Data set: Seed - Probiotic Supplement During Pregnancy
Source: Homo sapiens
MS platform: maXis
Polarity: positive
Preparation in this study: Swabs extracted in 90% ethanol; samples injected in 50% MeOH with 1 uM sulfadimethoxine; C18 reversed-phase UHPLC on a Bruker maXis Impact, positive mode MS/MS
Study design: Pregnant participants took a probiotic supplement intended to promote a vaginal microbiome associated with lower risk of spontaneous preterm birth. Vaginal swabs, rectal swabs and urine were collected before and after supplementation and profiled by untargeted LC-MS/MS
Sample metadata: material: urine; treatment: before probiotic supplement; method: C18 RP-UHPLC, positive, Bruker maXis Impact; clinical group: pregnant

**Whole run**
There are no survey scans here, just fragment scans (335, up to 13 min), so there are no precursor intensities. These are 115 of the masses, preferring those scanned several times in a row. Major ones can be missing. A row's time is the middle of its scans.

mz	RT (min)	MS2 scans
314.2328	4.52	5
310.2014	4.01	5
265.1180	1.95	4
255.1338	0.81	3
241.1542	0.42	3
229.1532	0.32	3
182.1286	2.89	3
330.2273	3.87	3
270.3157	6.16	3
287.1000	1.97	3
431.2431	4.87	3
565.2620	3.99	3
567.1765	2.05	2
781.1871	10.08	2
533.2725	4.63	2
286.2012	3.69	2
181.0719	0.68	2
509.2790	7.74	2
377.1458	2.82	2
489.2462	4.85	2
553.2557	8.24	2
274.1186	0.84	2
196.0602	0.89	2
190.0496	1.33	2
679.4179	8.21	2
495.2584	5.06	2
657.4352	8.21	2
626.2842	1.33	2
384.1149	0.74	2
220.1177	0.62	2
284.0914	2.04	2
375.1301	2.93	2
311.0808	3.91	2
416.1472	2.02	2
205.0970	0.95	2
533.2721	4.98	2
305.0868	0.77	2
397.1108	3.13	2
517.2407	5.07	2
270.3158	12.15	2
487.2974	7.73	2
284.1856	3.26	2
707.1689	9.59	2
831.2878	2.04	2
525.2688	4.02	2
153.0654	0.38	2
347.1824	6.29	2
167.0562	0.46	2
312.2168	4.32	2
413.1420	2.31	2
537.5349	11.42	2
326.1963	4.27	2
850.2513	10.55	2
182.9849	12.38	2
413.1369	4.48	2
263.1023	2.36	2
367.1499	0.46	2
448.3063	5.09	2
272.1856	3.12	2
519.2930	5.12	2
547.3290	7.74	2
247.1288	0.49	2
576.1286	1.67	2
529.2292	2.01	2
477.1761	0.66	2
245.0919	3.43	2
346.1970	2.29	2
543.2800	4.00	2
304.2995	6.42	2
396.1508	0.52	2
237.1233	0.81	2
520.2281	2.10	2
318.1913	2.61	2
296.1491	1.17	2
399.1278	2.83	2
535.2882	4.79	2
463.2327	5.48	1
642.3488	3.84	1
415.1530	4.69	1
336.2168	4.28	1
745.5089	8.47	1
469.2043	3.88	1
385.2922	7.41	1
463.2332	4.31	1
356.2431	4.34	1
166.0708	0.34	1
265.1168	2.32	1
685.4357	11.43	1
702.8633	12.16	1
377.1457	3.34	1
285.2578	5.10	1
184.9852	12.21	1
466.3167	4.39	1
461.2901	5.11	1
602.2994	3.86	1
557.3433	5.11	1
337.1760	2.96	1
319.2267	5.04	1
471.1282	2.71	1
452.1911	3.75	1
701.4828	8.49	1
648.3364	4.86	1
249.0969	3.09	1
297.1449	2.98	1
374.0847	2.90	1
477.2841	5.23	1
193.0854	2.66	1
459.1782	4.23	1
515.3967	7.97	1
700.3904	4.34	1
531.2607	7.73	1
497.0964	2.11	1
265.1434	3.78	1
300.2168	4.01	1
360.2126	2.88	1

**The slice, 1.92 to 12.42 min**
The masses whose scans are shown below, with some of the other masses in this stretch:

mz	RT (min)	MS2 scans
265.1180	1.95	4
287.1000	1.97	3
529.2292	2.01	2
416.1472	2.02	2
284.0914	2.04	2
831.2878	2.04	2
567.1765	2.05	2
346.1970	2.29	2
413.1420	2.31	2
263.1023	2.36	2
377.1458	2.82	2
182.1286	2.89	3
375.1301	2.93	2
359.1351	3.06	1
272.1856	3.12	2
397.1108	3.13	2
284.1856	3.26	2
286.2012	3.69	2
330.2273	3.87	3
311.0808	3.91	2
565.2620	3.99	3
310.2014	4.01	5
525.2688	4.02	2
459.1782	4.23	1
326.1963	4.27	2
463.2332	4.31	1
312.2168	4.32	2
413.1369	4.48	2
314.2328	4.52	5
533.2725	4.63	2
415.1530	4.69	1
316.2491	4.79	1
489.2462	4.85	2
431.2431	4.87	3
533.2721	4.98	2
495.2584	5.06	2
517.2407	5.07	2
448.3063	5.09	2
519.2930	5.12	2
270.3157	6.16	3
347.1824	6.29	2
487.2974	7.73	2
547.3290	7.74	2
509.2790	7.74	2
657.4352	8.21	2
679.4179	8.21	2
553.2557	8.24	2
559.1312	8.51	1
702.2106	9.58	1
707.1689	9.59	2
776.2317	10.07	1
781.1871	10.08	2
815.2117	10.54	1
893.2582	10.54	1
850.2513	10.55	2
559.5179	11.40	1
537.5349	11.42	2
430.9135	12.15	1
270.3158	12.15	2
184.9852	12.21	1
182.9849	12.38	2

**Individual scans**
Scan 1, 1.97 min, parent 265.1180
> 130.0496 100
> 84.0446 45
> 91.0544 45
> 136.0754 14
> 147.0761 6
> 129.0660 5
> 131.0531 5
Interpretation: Level 2: Phenylacetylglutamine | C13H16N2O4 | [M+H]+ | NC(=O)CCC(NC(=O)Cc1ccccc1)C(=O)O.
Peaks: 147.0761 C5H11N2O3+ (piece *NC(CCC(N)=O)C(=O)O) | 136.0754 C8H10NO+ (piece *NC(=O)Cc1ccccc1) | 130.0496 C5H8NO3+ (piece *C(CCC(N)=O)C(=O)O) | 129.0660 C5H9N2O2+ | 91.0544 C7H7+ benzyl/tropylium | 84.0446 C4H6NO+

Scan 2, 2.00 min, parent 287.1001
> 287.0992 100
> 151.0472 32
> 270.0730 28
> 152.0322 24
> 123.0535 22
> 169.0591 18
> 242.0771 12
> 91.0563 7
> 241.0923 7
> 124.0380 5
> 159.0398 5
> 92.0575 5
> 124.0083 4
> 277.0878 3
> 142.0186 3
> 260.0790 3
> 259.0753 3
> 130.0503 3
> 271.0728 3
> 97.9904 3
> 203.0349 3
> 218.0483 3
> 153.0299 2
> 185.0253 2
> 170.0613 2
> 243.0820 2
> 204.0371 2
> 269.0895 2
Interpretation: Elutes with scan 1, and the two masses fit one molecule, C13H16N2O4, as [M+H]+ there and [M+Na]+ here. C13H16N2O4, seen as [M+Na]+; assigned to Phenylacetylglutamine, NC(=O)CCC(NC(=O)Cc1ccccc1)C(=O)O. (p = 0.91).
Peaks: 270.0730 C13H13NNaO4+ | 269.0895 C13H14N2NaO3+ | 169.0591 C5H10N2NaO3+ | 159.0398 C5H7N2O4+ | 152.0322 C5H7NNaO3+ | 151.0472 C5H8N2NaO2+ | 130.0503 C5H8NO3+ (piece *C(CCC(N)=O)C(=O)O) | 123.0535 C4H8N2NaO+
Candidates for C13H16N2O4 [M+Na]+, with the chance of each: Phenylacetylglutamine, NC(=O)CCC(NC(=O)Cc1ccccc1)C(=O)O, p=91% | not listed, p=9%

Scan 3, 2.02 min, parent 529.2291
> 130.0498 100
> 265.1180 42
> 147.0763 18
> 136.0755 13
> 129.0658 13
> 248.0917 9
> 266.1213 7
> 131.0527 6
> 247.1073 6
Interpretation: Appears at about the same time as scan 1, and together they fit one molecule, C13H16N2O4, as [M+H]+ there and [2M+H]+ here. The ion is then C26H33N4O8+.
Peaks: 265.1180 C13H17N2O4+ | 248.0917 C13H14NO4+ | 247.1073 C13H15N2O3+ | 147.0763 C5H11N2O3+ | 136.0755 C8H10NO+ | 130.0498 C5H8NO3+ | 129.0658 C5H9N2O2+

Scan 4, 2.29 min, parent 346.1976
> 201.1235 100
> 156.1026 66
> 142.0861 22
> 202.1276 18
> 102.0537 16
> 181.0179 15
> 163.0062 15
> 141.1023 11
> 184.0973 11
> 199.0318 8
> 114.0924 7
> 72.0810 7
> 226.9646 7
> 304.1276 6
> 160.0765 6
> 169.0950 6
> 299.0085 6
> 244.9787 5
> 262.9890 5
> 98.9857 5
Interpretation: Low-mass fragments fit 142.0861 C7H12NO2+, 141.1023 C7H13N2O+, 72.0810 C4H10N+.

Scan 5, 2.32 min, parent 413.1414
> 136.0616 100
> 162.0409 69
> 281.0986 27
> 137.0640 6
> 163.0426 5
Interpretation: Level 2: N6-Threonylcarbamoyladenosine | C15H20N6O8 | [M+H]+ | CC(O)C(NC(=O)Nc1ncnc2c1ncn2C1OC(CO)C(O)C1O)C(=O)O Isomers are not excluded.
Peaks: 281.0986 C10H13N6O4+ (piece *n1cnc2c(NC(=O)NC(C(=O)O)C(C)O)ncnc21) | 162.0409 C6H4N5O+ | 136.0616 C5H6N5+ protonated adenine

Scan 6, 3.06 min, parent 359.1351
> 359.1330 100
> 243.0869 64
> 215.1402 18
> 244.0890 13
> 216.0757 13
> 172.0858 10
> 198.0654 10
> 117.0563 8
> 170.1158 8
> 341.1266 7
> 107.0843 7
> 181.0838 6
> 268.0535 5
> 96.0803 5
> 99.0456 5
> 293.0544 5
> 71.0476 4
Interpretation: Best ion formula, uncertain: C17H19N4O5+. (p = 0.58).
Peaks: 359.1330 precursor | 243.0869 C12H11N4O2+ | 216.0757 C11H10N3O2+ | 198.0654 C11H8N3O+ | 172.0858 C10H10N3+ | 117.0563 C8H7N+• | 96.0803 C6H10N+

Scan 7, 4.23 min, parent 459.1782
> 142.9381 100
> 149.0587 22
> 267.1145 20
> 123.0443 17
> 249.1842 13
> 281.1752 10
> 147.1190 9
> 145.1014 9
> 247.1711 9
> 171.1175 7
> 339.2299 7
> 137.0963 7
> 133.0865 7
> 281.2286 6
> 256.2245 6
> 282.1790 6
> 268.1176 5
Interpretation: Low-mass fragments fit 145.1014 C11H13+, 137.0963 C9H13O+, 123.0443 C7H7O2+.

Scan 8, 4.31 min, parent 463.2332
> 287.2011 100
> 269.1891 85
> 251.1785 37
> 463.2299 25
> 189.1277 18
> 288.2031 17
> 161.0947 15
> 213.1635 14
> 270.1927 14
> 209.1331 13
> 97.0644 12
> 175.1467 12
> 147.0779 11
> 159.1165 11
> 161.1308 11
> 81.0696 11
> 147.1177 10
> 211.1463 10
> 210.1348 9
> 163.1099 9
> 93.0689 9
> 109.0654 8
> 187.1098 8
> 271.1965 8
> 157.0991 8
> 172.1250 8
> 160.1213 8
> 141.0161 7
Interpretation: Best ion formula, uncertain: C25H35O8+. (p = 0.54).
Peaks: 463.2299 precursor | 287.2011 C19H27O2+ | 269.1891 C19H25O+ | 251.1785 C19H23+ | 213.1635 C16H21+ | 209.1331 C16H17+ | 189.1277 C13H17O+ | 159.1165 C12H15+ | 109.0654 C7H9O+ | 97.0644 C6H9O+ | 93.0689 C7H9+ | 81.0696 C6H9+

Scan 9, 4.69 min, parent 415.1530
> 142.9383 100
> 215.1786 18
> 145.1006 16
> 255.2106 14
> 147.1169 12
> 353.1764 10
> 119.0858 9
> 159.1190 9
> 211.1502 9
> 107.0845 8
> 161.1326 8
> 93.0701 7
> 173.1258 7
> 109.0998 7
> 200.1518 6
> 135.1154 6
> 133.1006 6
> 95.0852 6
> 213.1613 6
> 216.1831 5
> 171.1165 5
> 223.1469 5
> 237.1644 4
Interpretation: Low-mass fragments fit 161.1326 C12H17+, 147.1169 C11H15+, 145.1006 C11H13+, 133.1006 C10H13+, 119.0858 C9H11+, 95.0852 C7H11+, 93.0701 C7H9+.

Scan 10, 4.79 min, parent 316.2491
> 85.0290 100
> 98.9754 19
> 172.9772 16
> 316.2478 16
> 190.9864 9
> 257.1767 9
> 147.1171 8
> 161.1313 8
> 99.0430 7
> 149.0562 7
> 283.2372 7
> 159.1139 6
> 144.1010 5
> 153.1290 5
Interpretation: Ion formula C17H34NO4+; adduct and structure open. (p = 0.94). Likely class: Fatty Acyls. A better scan would help confirm this.
Peaks: 316.2478 precursor | 147.1171 C11H15+ | 144.1010 C7H14NO2+ | 99.0430 C5H7O2+ | 85.0290 C4H5O2+

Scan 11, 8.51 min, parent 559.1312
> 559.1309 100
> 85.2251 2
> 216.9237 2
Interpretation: Likely siloxane background ion. A better scan would help confirm this. (p = 0.93)

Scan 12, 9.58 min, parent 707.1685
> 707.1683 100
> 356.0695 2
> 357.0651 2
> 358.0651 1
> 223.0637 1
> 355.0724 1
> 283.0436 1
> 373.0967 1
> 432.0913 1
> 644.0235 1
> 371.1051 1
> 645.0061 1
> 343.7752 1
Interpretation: Likely siloxane background ion. A better scan would help confirm this. (p = 0.93)

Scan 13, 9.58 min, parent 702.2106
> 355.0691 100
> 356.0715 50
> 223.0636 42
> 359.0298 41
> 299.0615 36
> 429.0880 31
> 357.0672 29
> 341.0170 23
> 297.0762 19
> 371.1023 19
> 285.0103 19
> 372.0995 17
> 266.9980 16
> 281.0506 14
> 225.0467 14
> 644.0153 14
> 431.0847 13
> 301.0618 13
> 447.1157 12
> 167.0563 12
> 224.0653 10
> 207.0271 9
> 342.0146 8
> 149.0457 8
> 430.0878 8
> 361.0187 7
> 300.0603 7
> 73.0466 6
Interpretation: Low-mass fragments fit 167.0563 C6H7N4O2+, 149.0457 C6H5N4O+.

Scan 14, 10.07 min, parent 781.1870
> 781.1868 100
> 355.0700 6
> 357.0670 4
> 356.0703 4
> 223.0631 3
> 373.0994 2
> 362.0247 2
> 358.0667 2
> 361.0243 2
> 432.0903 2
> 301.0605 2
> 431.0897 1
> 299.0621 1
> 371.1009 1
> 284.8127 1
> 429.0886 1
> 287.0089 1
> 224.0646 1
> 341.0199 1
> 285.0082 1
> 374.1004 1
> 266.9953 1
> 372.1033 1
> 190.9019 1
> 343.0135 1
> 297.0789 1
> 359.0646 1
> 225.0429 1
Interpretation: Likely siloxane background ion. A better scan would help confirm this. (p = 0.93)

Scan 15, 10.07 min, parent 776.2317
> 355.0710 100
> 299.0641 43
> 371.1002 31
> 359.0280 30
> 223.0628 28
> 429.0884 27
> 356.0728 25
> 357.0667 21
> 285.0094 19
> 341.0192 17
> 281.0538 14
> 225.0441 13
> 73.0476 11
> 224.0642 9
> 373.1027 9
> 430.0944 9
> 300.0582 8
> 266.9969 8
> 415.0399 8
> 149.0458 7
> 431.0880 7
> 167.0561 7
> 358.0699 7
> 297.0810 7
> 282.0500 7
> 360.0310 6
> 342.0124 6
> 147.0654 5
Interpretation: Low-mass fragments fit 167.0561 C6H7N4O2+, 149.0458 C6H5N4O+, 147.0654 C6H11O4+.

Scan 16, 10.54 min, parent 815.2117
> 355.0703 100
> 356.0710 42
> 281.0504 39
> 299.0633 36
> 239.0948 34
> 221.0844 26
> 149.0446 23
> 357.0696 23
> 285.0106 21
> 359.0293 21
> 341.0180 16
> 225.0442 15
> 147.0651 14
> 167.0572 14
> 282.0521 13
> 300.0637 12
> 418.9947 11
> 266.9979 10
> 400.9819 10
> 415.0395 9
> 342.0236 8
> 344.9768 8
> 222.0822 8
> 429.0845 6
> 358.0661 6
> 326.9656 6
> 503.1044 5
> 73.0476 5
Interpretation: Low-mass fragments fit 149.0446 C5H9O5+, 147.0651 C6H11O4+.

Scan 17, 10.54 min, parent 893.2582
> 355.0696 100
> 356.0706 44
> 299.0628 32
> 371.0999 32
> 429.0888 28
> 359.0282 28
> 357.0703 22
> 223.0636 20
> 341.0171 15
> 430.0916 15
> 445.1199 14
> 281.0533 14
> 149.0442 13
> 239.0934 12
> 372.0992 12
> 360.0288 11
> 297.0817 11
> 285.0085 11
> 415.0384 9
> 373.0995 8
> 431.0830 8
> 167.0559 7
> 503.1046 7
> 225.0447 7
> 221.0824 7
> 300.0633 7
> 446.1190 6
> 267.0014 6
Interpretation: Low-mass fragments fit 167.0559 C6H7N4O2+, 149.0442 C5H9O5+.

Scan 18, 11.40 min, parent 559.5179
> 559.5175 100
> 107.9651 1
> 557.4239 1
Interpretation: Ion formula C34H68N2NaO2+; adduct and structure open. This ion alone may not settle the call.

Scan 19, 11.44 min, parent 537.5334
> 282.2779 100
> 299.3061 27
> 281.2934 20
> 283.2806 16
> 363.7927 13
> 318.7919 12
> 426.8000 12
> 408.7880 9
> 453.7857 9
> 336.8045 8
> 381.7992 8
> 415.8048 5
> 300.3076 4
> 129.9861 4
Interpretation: [M+H]+ of C34H68N2O2; a weak lead is N-[2-(hexadecanoylamino)ethyl]hexadecanamide, CCCCCCCCCCCCCCCC(=O)NCCNC(=O)CCCCCCCCCCCCCCC or something close to it. (p = 0.65).
Peaks: 299.3061 C18H39N2O+ | 282.2779 C18H36NO+

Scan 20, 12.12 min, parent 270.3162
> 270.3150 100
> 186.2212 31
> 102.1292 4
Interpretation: Ion formula C18H40N+; adduct and structure open. (p = 1.00). Likely class: Organonitrogen compounds.
Peaks: 270.3150 precursor | 186.2212 C12H28N+

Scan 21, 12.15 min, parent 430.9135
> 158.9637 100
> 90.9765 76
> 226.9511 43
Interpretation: Likely salt cluster ion. (p = 0.84)

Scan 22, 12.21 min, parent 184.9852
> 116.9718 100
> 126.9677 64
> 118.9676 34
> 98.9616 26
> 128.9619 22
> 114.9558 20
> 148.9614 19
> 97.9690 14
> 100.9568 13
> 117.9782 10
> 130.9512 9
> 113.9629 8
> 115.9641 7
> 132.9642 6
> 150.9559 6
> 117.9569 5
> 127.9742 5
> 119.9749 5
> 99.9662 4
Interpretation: Likely inorganic or metal-containing ion. (p = 0.80)

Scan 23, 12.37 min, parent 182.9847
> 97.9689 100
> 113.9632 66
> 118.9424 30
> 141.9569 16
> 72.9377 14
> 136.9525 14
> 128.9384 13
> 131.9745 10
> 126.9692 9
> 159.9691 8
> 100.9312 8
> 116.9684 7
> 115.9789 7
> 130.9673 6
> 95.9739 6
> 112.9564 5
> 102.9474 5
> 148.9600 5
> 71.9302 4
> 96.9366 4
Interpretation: Likely inorganic or metal-containing ion. (p = 0.80)

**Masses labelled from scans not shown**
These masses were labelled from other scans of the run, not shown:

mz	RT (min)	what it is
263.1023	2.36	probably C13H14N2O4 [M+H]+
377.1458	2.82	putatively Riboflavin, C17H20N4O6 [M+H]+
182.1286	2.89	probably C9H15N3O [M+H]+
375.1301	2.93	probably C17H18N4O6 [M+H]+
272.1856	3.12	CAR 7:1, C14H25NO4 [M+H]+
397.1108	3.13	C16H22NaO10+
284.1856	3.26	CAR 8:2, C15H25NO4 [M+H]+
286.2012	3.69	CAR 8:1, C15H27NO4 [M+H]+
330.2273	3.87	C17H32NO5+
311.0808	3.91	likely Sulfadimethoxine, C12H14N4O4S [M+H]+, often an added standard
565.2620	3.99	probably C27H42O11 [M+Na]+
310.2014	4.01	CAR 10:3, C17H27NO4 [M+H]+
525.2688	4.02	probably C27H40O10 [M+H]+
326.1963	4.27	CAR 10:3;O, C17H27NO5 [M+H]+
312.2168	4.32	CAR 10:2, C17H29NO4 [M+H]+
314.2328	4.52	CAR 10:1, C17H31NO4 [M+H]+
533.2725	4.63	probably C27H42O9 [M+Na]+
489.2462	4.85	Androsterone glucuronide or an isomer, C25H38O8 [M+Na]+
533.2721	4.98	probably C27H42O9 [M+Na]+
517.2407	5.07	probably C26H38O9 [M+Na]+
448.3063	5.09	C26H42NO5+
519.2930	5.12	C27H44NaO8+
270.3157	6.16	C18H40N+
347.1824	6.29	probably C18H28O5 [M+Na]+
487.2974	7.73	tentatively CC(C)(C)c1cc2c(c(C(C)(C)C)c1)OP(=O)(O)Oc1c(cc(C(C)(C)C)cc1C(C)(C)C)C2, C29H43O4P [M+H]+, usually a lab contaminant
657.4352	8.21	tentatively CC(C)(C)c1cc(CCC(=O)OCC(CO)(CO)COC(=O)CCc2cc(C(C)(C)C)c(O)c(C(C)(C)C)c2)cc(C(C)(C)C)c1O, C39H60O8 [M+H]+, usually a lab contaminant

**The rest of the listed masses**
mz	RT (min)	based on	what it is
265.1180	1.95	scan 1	putatively Phenylacetylglutamine, C13H16N2O4 [M+H]+
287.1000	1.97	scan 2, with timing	probably [M+Na]+ of the molecule that gives 265.1180 (putatively Phenylacetylglutamine)
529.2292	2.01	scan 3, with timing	probably [2M+H]+ of the molecule that gives 265.1180 (putatively Phenylacetylglutamine)
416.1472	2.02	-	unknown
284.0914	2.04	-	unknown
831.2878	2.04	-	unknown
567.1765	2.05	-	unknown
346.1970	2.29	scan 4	unknown
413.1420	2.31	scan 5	putatively N6-Threonylcarbamoyladenosine, C15H20N6O8 [M+H]+
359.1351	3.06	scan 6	tentatively C17H19N4O5+
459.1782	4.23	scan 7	unknown
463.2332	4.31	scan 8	tentatively C25H35O8+
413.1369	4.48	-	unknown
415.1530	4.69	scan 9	unknown
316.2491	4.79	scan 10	probably C17H34NO4+
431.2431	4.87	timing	probably [M+H-2H2O]+ of the molecule that gives 489.2462 (Androsterone glucuronide or an isomer)
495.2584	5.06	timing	probably [M+H]+ of the molecule that gives 517.2407 (C26H38O9)
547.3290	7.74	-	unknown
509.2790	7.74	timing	probably [M+Na]+ of the molecule that gives 487.2974 (C29H43O4P), usually a lab contaminant
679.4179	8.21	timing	probably [M+Na]+ of the molecule that gives 657.4352 (C39H60O8), usually a lab contaminant
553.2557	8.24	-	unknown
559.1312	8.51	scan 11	probably a siloxane background ion
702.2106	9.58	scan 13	unknown
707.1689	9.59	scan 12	probably a siloxane background ion
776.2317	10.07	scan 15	unknown
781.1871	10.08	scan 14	probably a siloxane background ion
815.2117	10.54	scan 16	unknown
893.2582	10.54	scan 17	unknown
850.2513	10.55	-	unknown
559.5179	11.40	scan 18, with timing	probably [M+Na]+ of the molecule that gives 537.5349 (tentatively N-[2-(hexadecanoylamino)ethyl]hexadecanamide or an isomer), usually a lab contaminant
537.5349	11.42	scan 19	tentatively N-[2-(hexadecanoylamino)ethyl]hexadecanamide or an isomer, C34H68N2O2 [M+H]+, usually a lab contaminant
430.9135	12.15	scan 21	probably a salt cluster ion
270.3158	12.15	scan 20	C18H40N+
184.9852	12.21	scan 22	probably an inorganic or metal-containing ion
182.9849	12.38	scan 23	probably an inorganic or metal-containing ion

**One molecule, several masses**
- At 1.95 min, 3 masses probably come from one molecule, putatively Phenylacetylglutamine (C13H16N2O4): 265.1180 [M+H]+, 287.1000 [M+Na]+ and 529.2292 [2M+H]+.
- At 4.85 min, 2 masses probably come from one molecule, Androsterone glucuronide or an isomer (C25H38O8): 489.2462 [M+Na]+ and 431.2431 [M+H-2H2O]+.
- At 5.07 min, 2 masses probably come from one molecule, C26H38O9: 517.2407 [M+Na]+ and 495.2584 [M+H]+.
- At 7.73 min, 2 masses probably come from one molecule, tentatively CC(C)(C)c1cc2c(c(C(C)(C)C)c1)OP(=O)(O)Oc1c(cc(C(C)(C)C)cc1C(C)(C)C)C2 (C29H43O4P), usually a lab contaminant: 487.2974 [M+H]+ and 509.2790 [M+Na]+.
- At 8.21 min, 2 masses probably come from one molecule, tentatively CC(C)(C)c1cc(CCC(=O)OCC(CO)(CO)COC(=O)CCc2cc(C(C)(C)C)c(O)c(C(C)(C)C)c2)cc(C(C)(C)C)c1O (C39H60O8), usually a lab contaminant: 657.4352 [M+H]+ and 679.4179 [M+Na]+.
- At 11.42 min, 2 masses probably come from one molecule, tentatively N-[2-(hexadecanoylamino)ethyl]hexadecanamide or an isomer (C34H68N2O2), usually a lab contaminant: 537.5349 [M+H]+ and 559.5179 [M+Na]+.